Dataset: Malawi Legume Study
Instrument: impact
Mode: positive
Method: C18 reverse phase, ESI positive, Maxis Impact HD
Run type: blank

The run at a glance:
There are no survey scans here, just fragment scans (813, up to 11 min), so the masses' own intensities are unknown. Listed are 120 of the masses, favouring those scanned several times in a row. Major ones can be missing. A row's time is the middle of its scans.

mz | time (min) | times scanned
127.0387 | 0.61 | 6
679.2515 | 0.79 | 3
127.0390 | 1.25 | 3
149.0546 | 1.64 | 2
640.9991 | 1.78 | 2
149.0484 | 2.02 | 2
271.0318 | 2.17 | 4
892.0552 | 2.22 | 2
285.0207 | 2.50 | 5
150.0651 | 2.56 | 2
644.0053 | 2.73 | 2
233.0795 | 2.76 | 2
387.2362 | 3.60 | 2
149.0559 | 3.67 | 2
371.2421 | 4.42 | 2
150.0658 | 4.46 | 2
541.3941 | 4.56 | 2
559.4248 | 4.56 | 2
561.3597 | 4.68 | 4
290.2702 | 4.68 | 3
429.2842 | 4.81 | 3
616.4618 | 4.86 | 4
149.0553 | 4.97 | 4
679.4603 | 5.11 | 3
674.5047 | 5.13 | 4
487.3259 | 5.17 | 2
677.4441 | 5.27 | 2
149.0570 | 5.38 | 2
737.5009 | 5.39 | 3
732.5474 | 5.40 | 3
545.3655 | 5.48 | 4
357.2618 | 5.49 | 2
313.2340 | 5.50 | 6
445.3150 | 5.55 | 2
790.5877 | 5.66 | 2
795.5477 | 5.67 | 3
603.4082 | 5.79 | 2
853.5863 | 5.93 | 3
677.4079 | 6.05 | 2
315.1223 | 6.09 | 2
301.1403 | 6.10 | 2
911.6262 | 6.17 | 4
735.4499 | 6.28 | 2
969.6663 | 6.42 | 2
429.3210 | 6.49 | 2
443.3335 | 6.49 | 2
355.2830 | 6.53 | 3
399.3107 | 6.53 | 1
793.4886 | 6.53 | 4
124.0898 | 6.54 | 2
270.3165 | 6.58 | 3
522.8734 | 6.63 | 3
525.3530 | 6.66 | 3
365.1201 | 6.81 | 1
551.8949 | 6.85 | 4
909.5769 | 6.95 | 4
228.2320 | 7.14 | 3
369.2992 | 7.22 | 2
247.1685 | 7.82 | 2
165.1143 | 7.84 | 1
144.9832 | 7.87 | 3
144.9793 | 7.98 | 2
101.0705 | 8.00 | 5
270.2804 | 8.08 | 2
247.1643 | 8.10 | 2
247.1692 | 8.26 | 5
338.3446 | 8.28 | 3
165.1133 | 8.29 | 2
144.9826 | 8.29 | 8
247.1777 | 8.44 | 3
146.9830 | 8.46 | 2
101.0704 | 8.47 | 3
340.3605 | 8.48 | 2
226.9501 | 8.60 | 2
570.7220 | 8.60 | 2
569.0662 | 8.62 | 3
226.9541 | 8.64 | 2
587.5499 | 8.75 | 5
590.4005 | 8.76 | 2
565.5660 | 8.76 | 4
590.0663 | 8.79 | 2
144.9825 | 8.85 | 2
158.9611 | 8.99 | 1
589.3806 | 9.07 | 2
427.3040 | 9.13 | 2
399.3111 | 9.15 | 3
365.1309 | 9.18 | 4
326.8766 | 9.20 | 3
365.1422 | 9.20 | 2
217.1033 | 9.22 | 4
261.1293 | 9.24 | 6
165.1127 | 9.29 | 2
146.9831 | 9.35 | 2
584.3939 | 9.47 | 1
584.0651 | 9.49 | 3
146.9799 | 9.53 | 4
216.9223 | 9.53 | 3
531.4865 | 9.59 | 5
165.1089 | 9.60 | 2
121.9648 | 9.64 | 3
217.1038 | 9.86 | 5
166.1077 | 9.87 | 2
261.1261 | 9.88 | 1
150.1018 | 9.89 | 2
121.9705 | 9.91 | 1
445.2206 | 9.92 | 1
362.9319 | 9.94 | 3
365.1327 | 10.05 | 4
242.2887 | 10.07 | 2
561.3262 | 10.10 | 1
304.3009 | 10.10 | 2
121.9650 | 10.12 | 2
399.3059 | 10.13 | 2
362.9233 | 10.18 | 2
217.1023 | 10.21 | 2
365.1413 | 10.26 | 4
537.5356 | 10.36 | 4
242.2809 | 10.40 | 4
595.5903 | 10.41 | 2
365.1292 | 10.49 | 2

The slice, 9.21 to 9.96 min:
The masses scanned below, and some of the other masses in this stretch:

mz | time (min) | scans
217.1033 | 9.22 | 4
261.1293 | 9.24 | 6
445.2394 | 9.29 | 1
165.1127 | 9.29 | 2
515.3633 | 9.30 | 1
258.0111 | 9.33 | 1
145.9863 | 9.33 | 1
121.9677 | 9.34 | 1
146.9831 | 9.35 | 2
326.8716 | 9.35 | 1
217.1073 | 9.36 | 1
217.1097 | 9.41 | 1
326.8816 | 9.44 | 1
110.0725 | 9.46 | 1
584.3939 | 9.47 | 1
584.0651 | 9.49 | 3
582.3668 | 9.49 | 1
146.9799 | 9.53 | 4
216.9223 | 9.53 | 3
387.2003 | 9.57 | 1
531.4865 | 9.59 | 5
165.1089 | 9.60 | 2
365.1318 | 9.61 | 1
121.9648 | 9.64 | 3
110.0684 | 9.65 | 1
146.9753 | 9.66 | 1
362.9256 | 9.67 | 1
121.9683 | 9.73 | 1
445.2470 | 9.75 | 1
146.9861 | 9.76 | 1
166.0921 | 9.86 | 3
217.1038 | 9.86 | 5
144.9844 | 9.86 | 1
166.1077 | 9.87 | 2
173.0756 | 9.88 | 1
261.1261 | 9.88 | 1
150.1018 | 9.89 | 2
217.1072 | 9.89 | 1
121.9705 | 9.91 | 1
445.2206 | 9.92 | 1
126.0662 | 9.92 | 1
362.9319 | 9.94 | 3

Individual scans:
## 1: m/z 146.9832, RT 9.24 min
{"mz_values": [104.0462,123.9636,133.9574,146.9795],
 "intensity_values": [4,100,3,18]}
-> Reads as inorganic or metal-containing ion. (p = 0.80)

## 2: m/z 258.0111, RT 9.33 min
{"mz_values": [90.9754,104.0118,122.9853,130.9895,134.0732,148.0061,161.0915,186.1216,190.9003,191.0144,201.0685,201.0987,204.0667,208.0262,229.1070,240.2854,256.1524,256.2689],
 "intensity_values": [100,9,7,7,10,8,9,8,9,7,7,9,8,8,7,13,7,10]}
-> Reads as inorganic or metal-containing ion. A better scan would help confirm this. (p = 0.70)

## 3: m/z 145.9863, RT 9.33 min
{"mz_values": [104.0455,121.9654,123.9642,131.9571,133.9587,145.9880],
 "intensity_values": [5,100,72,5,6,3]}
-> Reads as inorganic or metal-containing ion. (p = 0.80)

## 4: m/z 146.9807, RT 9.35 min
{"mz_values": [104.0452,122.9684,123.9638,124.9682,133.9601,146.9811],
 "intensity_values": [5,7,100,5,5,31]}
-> Reads as inorganic or metal-containing ion. (p = 0.80)

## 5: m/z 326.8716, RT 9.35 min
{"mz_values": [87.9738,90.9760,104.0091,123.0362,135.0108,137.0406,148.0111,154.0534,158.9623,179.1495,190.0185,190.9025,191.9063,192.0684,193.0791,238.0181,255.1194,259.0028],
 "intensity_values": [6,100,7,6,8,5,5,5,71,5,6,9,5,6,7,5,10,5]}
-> Reads as inorganic or metal-containing ion. A better scan would help confirm this. (p = 0.71)

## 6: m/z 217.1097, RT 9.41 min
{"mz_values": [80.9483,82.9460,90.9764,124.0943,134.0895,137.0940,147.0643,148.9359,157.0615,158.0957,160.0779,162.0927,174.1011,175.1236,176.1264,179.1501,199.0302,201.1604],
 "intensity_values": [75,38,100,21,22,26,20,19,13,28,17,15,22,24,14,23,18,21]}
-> Reads as inorganic or metal-containing ion. A better scan would help confirm this. (p = 0.77)

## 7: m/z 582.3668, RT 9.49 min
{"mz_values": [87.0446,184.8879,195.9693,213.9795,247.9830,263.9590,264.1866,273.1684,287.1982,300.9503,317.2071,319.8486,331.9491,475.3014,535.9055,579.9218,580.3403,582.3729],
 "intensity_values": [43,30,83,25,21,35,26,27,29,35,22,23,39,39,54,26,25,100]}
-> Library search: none. Formula: undetermined. Small ions: 87.0446 C4H7O2+.

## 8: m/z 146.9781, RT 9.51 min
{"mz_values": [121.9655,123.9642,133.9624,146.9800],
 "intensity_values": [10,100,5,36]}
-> Reads as inorganic or metal-containing ion. (p = 0.80)

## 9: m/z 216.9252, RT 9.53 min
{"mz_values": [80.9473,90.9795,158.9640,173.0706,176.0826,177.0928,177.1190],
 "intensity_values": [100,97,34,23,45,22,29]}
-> Reads as inorganic or metal-containing ion. (p = 0.80)

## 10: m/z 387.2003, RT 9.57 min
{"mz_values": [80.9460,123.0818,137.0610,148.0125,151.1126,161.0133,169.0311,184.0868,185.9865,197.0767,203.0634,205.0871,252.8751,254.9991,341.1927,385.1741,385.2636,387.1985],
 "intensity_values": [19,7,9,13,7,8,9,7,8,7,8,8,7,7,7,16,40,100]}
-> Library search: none. Formula: undetermined. Mass differences fit CH2O2 to 341.1927. Small ions: 151.1126 C10H15O+, 137.0610 C8H9O2+.

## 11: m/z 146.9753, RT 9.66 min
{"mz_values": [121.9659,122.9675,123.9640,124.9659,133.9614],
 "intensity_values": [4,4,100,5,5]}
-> Reads as inorganic or metal-containing ion. (p = 0.80)

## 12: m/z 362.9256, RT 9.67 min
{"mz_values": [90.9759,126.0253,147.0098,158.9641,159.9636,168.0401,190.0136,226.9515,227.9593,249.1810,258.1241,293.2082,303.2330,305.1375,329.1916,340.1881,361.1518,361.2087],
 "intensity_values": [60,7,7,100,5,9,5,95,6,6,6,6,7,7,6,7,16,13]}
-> Reads as salt cluster ion. (p = 0.80)

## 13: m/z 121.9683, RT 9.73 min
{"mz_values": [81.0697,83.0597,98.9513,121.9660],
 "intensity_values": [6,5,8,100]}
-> Reads as inorganic or metal-containing ion. A better scan would help confirm this. (p = 0.57)

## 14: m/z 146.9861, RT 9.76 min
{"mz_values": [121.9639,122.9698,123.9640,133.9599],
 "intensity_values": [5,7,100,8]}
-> Reads as inorganic or metal-containing ion. (p = 0.80)

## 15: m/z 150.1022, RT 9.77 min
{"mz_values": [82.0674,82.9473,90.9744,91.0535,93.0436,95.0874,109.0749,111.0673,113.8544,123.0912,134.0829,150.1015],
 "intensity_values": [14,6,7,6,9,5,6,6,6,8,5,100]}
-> Best ion formula, uncertain: C8H12N3+.

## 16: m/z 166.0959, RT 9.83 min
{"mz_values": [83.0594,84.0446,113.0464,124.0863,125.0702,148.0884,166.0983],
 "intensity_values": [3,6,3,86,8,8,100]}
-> C8H12N3O+; most likely C8H11N3O as [M+H]+. No structure assigned. (p = 0.89).
Peak formulas, by exact mass: 84.0446 = C4H6NO+; 124.0863 = C6H10N3+; 125.0702 = C6H9N2O+; 166.0983 = C8H12N3O+ (precursor)
Chance of each structure for C8H11N3O [M+H]+: 0.08 CC(=O)Nc1ccc(C)c(N)n1 (in silico); 0.04 CC(=O)Nc1cc(C)cc(N)n1 (in silico); 0.03 CC(=O)Nc1nc(N)ccc1C (in silico); 0.85 something else

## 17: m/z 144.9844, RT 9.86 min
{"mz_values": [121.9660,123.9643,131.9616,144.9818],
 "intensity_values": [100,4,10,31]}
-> Best ion formula, uncertain: C5H2N2NaS+. A better scan would help confirm this. Some main peaks are unassigned, so the spectrum may be mixed.

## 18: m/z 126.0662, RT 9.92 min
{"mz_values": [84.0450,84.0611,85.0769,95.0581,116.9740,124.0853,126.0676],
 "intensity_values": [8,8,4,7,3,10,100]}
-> Best ion formula, uncertain: C5H8N3O+.

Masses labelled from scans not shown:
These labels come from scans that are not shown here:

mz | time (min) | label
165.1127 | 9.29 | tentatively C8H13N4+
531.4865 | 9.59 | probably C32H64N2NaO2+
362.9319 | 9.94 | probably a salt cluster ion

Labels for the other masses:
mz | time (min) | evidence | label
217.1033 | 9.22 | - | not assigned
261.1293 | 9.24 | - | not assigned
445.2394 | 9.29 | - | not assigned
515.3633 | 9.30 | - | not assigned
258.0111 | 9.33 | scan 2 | probably an inorganic or metal-containing ion
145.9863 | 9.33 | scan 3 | probably an inorganic or metal-containing ion
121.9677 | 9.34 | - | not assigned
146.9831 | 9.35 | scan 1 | probably an inorganic or metal-containing ion
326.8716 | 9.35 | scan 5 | probably an inorganic or metal-containing ion
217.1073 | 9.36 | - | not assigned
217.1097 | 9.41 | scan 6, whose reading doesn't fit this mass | not assigned
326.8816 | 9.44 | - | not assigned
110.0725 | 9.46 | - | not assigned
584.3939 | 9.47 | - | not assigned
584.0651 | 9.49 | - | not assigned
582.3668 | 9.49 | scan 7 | not assigned
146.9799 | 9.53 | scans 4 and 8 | probably an inorganic or metal-containing ion
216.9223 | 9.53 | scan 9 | probably an inorganic or metal-containing ion
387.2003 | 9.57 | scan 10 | not assigned
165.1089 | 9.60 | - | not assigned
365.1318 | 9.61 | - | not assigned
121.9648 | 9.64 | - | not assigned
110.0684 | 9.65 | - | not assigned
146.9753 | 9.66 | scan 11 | probably an inorganic or metal-containing ion
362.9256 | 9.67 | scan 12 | probably a salt cluster ion
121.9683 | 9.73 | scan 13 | probably an inorganic or metal-containing ion
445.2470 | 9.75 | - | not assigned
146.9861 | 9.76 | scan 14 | probably an inorganic or metal-containing ion
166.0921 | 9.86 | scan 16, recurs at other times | probably C8H11N3O [M+H]+ (perhaps background, or a peak's tail)
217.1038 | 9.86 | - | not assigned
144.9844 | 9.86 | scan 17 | tentatively C5H2N2NaS+ (the spectrum may be mixed)
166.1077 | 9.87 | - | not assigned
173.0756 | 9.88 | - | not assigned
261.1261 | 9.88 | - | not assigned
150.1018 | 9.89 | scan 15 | tentatively C8H12N3+
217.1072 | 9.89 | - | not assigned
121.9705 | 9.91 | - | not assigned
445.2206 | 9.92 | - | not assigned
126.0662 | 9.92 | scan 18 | tentatively C5H8N3O+